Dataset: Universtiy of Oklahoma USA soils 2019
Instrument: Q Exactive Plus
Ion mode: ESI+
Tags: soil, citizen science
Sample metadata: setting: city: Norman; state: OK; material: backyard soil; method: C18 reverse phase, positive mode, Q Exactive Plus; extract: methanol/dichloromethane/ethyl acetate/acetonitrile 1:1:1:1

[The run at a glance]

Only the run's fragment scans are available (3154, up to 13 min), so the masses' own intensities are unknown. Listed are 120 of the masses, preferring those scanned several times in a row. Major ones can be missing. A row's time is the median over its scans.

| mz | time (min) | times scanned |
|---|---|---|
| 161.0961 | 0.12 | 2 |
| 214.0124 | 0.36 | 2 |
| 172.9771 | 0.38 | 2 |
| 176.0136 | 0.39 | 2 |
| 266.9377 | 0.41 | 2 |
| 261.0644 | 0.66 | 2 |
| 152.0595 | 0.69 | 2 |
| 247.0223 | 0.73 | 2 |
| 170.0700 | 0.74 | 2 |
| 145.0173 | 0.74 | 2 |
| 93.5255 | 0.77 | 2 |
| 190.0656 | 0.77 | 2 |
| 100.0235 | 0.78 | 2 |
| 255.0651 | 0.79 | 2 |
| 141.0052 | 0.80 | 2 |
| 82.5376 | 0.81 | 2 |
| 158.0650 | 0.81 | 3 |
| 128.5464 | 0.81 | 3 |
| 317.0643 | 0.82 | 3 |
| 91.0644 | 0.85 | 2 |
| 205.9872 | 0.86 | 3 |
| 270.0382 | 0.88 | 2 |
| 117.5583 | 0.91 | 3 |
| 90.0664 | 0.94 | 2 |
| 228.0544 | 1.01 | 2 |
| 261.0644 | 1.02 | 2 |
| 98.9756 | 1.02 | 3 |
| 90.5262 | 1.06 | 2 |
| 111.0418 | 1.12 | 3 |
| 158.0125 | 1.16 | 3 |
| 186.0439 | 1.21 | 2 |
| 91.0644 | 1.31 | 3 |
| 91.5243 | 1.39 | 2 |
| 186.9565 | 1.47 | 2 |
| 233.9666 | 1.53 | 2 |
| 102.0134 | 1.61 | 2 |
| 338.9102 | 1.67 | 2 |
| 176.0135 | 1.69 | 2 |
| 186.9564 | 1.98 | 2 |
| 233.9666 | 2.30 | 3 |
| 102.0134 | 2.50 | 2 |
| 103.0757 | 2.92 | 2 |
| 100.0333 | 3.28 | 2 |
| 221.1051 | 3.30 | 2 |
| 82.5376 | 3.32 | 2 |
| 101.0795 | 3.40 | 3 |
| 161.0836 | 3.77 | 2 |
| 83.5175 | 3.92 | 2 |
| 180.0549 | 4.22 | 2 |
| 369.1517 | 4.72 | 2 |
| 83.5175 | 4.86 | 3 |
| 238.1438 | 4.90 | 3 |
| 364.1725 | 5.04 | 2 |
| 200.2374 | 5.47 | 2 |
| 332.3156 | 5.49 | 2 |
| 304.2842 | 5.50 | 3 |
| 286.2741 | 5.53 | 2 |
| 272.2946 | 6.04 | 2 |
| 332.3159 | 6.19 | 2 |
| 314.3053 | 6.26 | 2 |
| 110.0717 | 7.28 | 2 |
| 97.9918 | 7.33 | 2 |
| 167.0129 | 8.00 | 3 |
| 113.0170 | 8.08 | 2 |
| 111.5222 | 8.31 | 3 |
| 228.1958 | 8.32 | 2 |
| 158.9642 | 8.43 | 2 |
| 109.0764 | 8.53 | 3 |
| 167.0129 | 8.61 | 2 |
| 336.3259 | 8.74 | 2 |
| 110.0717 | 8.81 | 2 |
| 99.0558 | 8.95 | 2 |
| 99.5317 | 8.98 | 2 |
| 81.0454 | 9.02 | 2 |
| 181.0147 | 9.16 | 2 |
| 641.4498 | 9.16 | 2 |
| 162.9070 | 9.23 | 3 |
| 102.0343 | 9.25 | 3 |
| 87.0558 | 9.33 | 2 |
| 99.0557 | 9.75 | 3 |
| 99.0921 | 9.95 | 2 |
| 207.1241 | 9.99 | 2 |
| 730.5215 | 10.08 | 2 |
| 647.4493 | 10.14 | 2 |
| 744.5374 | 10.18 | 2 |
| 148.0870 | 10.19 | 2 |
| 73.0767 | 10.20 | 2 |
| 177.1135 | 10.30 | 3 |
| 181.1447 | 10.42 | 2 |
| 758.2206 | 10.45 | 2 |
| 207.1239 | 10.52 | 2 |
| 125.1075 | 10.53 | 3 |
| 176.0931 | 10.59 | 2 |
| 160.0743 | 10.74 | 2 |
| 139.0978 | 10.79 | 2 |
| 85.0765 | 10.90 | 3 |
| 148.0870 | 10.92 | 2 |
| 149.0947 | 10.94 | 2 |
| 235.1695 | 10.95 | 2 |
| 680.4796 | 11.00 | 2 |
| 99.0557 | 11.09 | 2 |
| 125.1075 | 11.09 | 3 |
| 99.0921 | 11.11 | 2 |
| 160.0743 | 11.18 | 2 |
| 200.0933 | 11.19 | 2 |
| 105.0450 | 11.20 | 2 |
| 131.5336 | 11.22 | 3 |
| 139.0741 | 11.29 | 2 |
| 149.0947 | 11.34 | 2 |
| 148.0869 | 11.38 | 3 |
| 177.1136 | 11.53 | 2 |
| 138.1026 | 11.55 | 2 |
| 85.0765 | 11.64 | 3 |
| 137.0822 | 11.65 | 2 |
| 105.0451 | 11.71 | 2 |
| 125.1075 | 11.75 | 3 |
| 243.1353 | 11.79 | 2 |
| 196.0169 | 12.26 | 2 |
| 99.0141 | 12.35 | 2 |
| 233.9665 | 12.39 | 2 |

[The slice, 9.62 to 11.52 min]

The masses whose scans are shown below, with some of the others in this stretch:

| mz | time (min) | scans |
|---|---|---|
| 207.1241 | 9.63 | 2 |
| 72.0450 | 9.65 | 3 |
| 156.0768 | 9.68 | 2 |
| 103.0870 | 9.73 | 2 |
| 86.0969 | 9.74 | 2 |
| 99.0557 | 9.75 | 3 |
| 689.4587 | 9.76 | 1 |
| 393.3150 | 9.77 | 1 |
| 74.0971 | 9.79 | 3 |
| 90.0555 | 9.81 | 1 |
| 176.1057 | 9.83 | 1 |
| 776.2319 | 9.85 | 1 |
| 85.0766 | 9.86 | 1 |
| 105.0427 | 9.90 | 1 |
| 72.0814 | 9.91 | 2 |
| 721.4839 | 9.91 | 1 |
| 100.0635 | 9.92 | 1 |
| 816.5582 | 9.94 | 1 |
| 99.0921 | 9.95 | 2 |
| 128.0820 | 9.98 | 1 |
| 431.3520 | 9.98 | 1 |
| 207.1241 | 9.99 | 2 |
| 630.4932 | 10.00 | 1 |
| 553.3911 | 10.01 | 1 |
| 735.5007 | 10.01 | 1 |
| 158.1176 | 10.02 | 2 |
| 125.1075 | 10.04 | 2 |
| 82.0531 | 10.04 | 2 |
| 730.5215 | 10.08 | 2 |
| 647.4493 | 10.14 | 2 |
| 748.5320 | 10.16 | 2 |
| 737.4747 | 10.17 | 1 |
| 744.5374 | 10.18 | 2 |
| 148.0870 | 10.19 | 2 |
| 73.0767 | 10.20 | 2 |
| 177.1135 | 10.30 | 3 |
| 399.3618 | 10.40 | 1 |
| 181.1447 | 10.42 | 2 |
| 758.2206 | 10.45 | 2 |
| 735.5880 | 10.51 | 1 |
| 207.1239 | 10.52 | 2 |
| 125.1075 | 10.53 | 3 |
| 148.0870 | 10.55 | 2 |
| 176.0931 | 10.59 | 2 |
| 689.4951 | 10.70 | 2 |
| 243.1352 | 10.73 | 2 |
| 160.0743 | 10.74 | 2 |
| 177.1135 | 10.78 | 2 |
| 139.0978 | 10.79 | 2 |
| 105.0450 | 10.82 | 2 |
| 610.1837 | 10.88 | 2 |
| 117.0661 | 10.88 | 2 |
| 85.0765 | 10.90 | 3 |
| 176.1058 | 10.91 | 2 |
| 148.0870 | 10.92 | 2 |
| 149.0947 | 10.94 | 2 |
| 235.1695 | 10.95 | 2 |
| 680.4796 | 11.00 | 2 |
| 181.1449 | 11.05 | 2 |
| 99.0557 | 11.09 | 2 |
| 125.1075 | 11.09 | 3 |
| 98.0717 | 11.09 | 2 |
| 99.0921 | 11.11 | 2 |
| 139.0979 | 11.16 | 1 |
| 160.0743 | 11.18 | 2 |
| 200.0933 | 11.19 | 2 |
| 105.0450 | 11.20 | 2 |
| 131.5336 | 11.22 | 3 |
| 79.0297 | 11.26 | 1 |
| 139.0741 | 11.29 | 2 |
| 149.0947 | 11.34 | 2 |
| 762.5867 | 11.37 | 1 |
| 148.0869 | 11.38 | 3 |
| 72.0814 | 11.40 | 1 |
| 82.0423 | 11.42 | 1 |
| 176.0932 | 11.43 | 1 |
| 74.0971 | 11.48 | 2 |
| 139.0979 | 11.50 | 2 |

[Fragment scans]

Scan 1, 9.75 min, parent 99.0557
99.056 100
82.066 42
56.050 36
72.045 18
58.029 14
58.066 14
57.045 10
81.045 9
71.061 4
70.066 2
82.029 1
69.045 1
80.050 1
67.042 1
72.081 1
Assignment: The ion is C4H7N2O+. Estimated probability 0.99.
Fragment ions: 99.056 C4H7N2O+ precursor; 81.045 C4H5N2+ (loss of H2O); 72.045 C3H6NO+ (loss of HCN); 71.061 C3H7N2+ (loss of CO); 58.029 C2H4NO+ (loss of C2H3N); 57.045 C2H5N2+ (loss of C2H2O); 56.050 C3H6N+ (loss of HNCO)

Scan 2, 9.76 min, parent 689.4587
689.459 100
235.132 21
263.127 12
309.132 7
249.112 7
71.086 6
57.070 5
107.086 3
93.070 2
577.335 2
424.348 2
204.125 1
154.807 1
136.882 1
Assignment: Fragments with one fitting formula: 107.086 C8H11+, 93.070 C7H9+, 71.086 C5H11+, 57.070 C4H9+. Formula: undetermined. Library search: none.

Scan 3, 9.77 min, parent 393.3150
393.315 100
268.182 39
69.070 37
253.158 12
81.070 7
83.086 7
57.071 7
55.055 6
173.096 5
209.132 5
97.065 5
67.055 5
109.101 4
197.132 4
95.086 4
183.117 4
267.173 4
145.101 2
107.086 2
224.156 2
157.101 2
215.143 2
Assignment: Tentatively Ergosta-4,6,8(14),22-tetraen-3-one, CC(C)C(C)C=CC(C)C1CCC2=C3C=CC4=CC(=O)CCC4(C)C3CCC21C (C28H40O, [M+H]+). Estimated probability 0.65.
Fragment ions: 393.315 C28H41O+ precursor; 268.182 C19H24O+•; 267.173 C19H23O+; 253.158 C18H21O+; 215.143 C15H19O+; 209.132 C16H17+; 197.132 C15H17+; 183.117 C14H15+; 173.096 C12H13O+; 157.101 C12H13+; 145.101 C11H13+; 109.101 C8H13+; 107.086 C8H11+; 97.065 C6H9O+; 95.086 C7H11+; 83.086 C6H11+; 81.070 C6H9+; 69.070 C5H9+; 67.055 C5H7+; 57.071 C4H9+; 55.055 C4H7+
Chance of each structure for C28H40O [M+H]+: Ergosta-4,6,8(14),22-tetraen-3-one, CC(C)C(C)C=CC(C)C1CCC2=C3C=CC4=CC(=O)CCC4(C)C3CCC21C 0.65; other 0.35

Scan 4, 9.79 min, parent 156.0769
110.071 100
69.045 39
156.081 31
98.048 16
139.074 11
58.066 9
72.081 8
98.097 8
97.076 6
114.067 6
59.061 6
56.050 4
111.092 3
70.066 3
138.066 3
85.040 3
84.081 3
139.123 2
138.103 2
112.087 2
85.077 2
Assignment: [M+H]+ of C6H9N3O2, probably histidine, NC(Cc1c[nH]cn1)C(=O)O. Estimated probability 0.77.
Fragment ions: 139.074 C6H9N3O+•; 114.067 C4H8N3O+ (loss of C2H2O); 110.071 C5H8N3+ histidine immonium; 97.076 C5H9N2+ (loss of CHNO2); 72.081 C4H10N+ (loss of C2N2O2); 69.045 C3H5N2+ (loss of C3H5NO2); 59.061 C2H7N2+ (loss of C4H3NO2); 58.066 C3H8N+ (loss of C3H2N2O2)
Chance of each structure for C6H9N3O2 [M+H]+: histidine, NC(Cc1c[nH]cn1)C(=O)O 0.77; other 0.23

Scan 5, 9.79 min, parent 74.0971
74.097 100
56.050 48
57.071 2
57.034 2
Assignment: Ion formula probably C4H12N+.

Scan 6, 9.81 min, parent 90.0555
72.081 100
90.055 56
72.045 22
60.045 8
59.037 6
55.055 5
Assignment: Likely formula C3H7NO2 ([M+H]+, ion C3H8NO2+).

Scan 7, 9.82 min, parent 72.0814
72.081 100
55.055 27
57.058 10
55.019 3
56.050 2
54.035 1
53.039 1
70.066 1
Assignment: Likely formula C4H9N ([M+H]+, ion C4H10N+). Estimated probability 0.90.
Fragment ions: 72.081 C4H10N+ precursor; 56.050 C3H6N+ (loss of CH4); 55.055 C4H7+ (loss of NH3)
Chance of each structure: Pyrrolidine, C1CCNC1 as [M+H]+ 0.42; 1-amino-2-methylpropan-2-ol, CC(C)(O)CN as [M+H-H2O]+ 0.05; other 0.53

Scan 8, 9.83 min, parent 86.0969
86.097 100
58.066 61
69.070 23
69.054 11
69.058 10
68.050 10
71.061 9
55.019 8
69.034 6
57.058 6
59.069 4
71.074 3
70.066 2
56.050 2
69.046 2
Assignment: Likely formula C5H11N ([M+H]+, ion C5H12N+). Estimated probability 0.78.
Fragment ions: 86.097 C5H12N+ precursor; 69.070 C5H9+ (loss of NH3); 58.066 C3H8N+ (loss of C2H4)
Chance of each structure for C5H11N [M+H]+: pentan-3-imine, CCC(=N)CC 0.06; pentan-2-imine, CCCC(C)=N 0.04; other 0.90

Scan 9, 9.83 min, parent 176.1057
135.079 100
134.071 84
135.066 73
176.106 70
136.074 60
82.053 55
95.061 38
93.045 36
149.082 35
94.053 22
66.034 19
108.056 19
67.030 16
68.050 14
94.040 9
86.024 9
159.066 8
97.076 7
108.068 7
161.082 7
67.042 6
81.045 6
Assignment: Fragments with one fitting formula: 68.050 C4H6N+, 66.034 C4H4N+. Formula: undetermined. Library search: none.

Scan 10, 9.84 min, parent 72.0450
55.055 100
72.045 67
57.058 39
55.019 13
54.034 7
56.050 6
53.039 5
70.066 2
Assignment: The ion is C3H6NO+. A better scan would help confirm this.

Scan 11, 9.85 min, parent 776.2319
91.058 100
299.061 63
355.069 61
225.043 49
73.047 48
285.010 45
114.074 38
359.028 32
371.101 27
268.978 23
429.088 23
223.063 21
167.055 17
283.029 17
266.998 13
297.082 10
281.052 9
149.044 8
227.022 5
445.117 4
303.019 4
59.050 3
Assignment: Reads as siloxane background ion. Estimated probability 0.95.

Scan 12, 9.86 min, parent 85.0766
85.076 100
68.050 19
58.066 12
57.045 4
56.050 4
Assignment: Likely formula C4H8N2 ([M+H]+, ion C4H9N2+). Estimated probability 0.71.
Fragment ions: 85.076 C4H9N2+ precursor; 68.050 C4H6N+ (loss of NH3); 58.066 C3H8N+ (loss of HCN); 57.045 C2H5N2+ (loss of C2H4); 56.050 C3H6N+ (loss of CH3N)
Chance of each structure for C4H8N2 [M+H]+: 4-aminobutanenitrile, N#CCCCN 0.06; 2-methylpropane-1,3-diimine, CC(C=N)C=N 0.04; other 0.90

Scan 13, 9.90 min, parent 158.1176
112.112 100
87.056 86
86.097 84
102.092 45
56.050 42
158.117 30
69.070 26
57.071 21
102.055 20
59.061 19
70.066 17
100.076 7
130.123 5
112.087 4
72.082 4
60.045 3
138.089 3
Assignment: Likely formula C8H15NO2 ([M+H]+, ion C8H16NO2+). Estimated probability 0.85.
Fragment ions: 158.117 C8H16NO2+ precursor; 130.123 C7H16NO+ (loss of CO); 112.112 C7H14N+ (loss of CH2O2); 102.092 C5H12NO+ (loss of C3H4O); 102.055 C4H8NO2+ (loss of C4H8); 100.076 C5H10NO+ (loss of C3H6O); 86.097 C5H12N+ (loss of C3H4O2); 70.066 C4H8N+ (loss of C4H8O2); 69.070 C5H9+ (loss of C3H7NO2); 57.071 C4H9+; 56.050 C3H6N+
Chance of each structure for C8H15NO2 [M+H]+: 2-(ethenylamino)-4-methylpentanoic acid, C=CNC(CC(C)C)C(=O)O 0.13; 2-methyl-4-(2-methylpropyl)-1,3-oxazolidin-5-one, CC(C)CC1NC(C)OC1=O 0.04; other 0.83

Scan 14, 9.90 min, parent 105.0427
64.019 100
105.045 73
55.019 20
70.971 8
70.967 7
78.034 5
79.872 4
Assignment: Ion formula probably C6H5N2+. Estimated probability 0.85.
Fragment ions: 105.045 C6H5N2+ precursor; 78.034 C5H4N+ (loss of HCN); 64.019 C4H2N+ (loss of C2H3N)

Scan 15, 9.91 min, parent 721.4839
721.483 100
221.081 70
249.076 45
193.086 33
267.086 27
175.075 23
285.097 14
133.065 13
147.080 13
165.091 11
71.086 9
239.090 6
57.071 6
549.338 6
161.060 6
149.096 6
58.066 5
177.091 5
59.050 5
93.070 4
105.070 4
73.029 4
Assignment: Fragments with one fitting formula: 105.070 C8H9+, 93.070 C7H9+, 73.029 C3H5O2+, 71.086 C5H11+, 59.050 C3H7O+, 58.066 C3H8N+, 57.071 C4H9+. Formula: undetermined. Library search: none.

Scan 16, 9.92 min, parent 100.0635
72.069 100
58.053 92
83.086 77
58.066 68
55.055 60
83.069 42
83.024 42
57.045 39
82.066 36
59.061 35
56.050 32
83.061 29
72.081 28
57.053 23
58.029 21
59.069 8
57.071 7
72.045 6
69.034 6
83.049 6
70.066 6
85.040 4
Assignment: Precursor loses CO to 72.069, C2H2O to 58.053. Fragments with one fitting formula: 83.061 C4H7N2+, 72.045 C3H6NO+, 70.066 C4H8N+, 69.034 C4H5O+, 59.061 C2H7N2+, 58.066 C3H8N+, 58.029 C2H4NO+, 57.045 C2H5N2+, 56.050 C3H6N+, 55.055 C4H7+. Formula: undetermined. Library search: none.

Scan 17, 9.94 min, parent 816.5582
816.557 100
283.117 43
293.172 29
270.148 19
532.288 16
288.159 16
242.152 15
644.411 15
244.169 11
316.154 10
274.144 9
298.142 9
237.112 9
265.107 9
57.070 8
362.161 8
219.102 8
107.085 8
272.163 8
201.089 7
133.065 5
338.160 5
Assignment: Fragments with one fitting formula: 107.085 C8H11+, 57.070 C4H9+. Formula: undetermined. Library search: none.

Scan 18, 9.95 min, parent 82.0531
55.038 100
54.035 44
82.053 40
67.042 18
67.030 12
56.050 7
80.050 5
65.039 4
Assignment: Fragments with one fitting formula: 67.030 C3H3N2+, 54.035 C3H4N+. Formula: undetermined. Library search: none.

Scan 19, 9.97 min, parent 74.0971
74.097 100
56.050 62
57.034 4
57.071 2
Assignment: Ion formula probably C4H12N+.

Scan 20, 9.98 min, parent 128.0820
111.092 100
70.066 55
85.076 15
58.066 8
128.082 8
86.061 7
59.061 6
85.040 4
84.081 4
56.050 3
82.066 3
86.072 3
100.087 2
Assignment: Ion formula probably C5H10N3O+. Some main peaks are unassigned, so the spectrum may be mixed.

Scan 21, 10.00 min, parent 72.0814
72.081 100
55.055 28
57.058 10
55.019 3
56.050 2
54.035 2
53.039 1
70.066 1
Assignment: Likely formula C4H9N ([M+H]+, ion C4H10N+). Estimated probability 0.90.
Fragment ions: 72.081 C4H10N+ precursor; 56.050 C3H6N+ (loss of CH4); 55.055 C4H7+ (loss of NH3)
Chance of each structure: Pyrrolidine, C1CCNC1 as [M+H]+ 0.24; 1-amino-2-methylpropan-2-ol, CC(C)(O)CN as [M+H-H2O]+ 0.05; other 0.71

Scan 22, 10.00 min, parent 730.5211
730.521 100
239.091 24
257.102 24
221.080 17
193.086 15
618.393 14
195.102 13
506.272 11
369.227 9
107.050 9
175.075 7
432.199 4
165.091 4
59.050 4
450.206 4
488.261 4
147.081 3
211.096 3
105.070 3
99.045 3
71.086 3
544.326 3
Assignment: Fragments with one fitting formula: 105.070 C8H9+, 71.086 C5H11+, 59.050 C3H7O+. Formula: undetermined. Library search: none.

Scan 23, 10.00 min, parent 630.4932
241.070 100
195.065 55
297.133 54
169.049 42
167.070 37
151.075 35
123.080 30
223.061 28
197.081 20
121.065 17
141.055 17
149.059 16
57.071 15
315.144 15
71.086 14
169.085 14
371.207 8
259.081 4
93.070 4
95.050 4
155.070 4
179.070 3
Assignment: Likely formula C35H64O8 ([M+NH4]+, ion C35H68NO8+). Estimated probability 0.80.
Fragment ions: 315.144 C15H23O7+; 297.133 C15H21O6+; 259.081 C11H15O7+; 241.070 C11H13O6+; 223.061 C11H11O5+; 197.081 C10H13O4+; 195.065 C10H11O4+; 169.085 C9H13O3+; 169.049 C8H9O4+; 167.070 C9H11O3+; 151.075 C9H11O2+; 149.059 C9H9O2+; 141.055 C7H9O3+; 123.080 C8H11O+; 121.065 C8H9O+; 95.050 C6H7O+; 93.070 C7H9+; 71.086 C5H11+; 57.071 C4H9+

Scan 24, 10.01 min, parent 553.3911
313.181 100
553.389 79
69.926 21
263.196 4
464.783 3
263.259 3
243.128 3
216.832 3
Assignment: Ion formula probably C30H58NaO5S+. A better scan would help confirm this. Estimated probability 0.69.
Fragment ions: 553.389 C30H58NaO5S+ precursor; 313.181 C15H30NaO3S+
Chance of each structure for C30H58O5S [M+Na]+: Didodecyl 3,3'-sulphinylbispropionate, CCCCCCCCCCCCOC(=O)CC[S+]([O-])CCC(=O)OCCCCCCCCCCCC 0.24; other 0.76

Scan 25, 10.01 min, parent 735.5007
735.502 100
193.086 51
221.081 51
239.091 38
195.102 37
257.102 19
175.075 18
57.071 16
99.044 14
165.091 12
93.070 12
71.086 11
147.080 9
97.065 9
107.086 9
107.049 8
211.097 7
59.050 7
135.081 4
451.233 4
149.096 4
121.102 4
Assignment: Fragments with one fitting formula: 121.102 C9H13+, 107.086 C8H11+, 93.070 C7H9+, 71.086 C5H11+, 59.050 C3H7O+, 57.071 C4H9+. Tentative formulas, best first: C42H71O10+, score 0.09. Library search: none.

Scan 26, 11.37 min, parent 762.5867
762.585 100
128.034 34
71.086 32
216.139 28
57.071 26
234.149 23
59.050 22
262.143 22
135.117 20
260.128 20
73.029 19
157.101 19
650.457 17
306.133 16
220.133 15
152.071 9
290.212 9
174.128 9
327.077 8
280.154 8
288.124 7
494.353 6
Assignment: Fragments with one fitting formula: 157.101 C12H13+, 135.117 C10H15+, 128.034 C5H6NO3+, 73.029 C3H5O2+, 71.086 C5H11+, 59.050 C3H7O+, 57.071 C4H9+. Formula: undetermined. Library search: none.

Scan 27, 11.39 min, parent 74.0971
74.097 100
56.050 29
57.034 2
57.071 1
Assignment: Ion formula probably C4H12N+.

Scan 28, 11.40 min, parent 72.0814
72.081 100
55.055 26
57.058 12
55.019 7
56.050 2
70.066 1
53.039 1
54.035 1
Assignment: Likely formula C4H9N ([M+H]+, ion C4H10N+). Estimated probability 0.89.
Fragment ions: 72.081 C4H10N+ precursor; 56.050 C3H6N+ (loss of CH4); 55.055 C4H7+ (loss of NH3)
Chance of each structure: Pyrrolidine, C1CCNC1 as [M+H]+ 0.24; 1-amino-2-methylpropan-2-ol, CC(C)(O)CN as [M+H-H2O]+ 0.05; other 0.71

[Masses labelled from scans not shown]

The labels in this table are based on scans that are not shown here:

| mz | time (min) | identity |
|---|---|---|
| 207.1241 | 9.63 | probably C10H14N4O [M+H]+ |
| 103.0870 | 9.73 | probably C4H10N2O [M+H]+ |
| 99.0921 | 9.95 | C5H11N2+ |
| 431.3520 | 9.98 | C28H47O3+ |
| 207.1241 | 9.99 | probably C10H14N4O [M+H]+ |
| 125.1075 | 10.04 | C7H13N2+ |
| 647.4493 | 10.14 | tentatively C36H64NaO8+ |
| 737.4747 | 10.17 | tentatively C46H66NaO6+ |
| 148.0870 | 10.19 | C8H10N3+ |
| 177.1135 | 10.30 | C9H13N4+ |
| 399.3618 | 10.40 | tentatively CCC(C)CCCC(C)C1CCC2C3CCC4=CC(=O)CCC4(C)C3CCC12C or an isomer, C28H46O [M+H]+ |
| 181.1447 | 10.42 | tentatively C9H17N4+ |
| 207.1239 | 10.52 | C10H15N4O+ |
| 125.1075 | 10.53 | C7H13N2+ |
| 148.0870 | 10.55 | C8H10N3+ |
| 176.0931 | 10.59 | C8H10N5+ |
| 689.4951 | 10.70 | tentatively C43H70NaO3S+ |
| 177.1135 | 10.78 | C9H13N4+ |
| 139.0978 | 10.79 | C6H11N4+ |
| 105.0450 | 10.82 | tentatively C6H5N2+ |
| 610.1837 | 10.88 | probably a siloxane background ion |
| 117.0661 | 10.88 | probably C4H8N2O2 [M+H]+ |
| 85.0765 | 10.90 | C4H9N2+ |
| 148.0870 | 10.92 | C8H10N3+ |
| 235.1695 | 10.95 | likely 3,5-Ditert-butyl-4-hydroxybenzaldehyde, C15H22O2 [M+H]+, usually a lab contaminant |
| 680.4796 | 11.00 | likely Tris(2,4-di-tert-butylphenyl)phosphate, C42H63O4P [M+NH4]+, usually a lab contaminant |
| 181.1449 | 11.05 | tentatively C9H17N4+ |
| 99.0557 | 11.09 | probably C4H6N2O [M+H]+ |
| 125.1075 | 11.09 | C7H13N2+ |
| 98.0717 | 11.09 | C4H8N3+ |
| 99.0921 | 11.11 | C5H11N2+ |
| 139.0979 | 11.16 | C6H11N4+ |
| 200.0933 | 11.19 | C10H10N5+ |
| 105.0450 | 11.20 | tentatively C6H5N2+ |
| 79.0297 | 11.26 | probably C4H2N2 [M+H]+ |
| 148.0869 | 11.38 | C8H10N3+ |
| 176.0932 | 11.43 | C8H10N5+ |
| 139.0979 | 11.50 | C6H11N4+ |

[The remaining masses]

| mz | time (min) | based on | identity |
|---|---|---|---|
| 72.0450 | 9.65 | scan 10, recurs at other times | probably C3H6NO+ (perhaps background, or a peak's tail) |
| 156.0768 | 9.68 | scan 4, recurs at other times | likely histidine, C6H9N3O2 [M+H]+ (perhaps background, or a peak's tail) |
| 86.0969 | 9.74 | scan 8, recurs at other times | probably C5H11N [M+H]+ (perhaps background, or a peak's tail) |
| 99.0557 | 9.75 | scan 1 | C4H7N2O+ |
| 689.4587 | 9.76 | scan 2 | unknown |
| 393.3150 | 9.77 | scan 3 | tentatively Ergosta-4,6,8(14),22-tetraen-3-one, C28H40O [M+H]+ |
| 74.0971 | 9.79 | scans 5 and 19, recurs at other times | tentatively C4H12N+ (perhaps background, or a peak's tail) |
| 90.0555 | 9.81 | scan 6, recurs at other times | probably C3H7NO2 [M+H]+ (perhaps background, or a peak's tail) |
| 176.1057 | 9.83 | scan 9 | unknown |
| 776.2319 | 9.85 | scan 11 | probably a siloxane background ion |
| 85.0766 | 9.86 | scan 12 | probably C4H8N2 [M+H]+ |
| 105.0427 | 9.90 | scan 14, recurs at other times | tentatively C6H5N2+ (perhaps background, or a peak's tail) |
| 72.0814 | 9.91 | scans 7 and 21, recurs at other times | probably C4H9N [M+H]+ (perhaps background, or a peak's tail) |
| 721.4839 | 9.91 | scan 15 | unknown |
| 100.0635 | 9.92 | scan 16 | unknown |
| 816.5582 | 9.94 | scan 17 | unknown |
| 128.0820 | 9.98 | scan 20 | tentatively C5H10N3O+ (the spectrum may be mixed) |
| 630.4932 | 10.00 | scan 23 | probably C35H64O8 [M+NH4]+ |
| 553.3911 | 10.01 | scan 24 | tentatively C30H58NaO5S+ |
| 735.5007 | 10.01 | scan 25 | unknown |
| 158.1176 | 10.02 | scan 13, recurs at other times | probably C8H15NO2 [M+H]+ (perhaps background, or a peak's tail) |
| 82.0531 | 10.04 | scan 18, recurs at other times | unknown (perhaps background, or a peak's tail) |
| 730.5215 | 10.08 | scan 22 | unknown |
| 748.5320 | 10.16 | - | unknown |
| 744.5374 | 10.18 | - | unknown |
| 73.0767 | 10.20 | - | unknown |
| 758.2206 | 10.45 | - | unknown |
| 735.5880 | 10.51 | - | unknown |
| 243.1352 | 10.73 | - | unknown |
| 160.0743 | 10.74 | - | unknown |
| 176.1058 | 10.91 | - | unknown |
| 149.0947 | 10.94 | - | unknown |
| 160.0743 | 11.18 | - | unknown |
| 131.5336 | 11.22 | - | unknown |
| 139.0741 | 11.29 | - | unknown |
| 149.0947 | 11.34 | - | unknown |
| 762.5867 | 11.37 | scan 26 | unknown |
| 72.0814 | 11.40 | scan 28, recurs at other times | probably C4H9N [M+H]+ (perhaps background, or a peak's tail) |
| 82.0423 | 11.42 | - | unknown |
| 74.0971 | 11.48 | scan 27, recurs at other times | tentatively C4H12N+ (perhaps background, or a peak's tail) |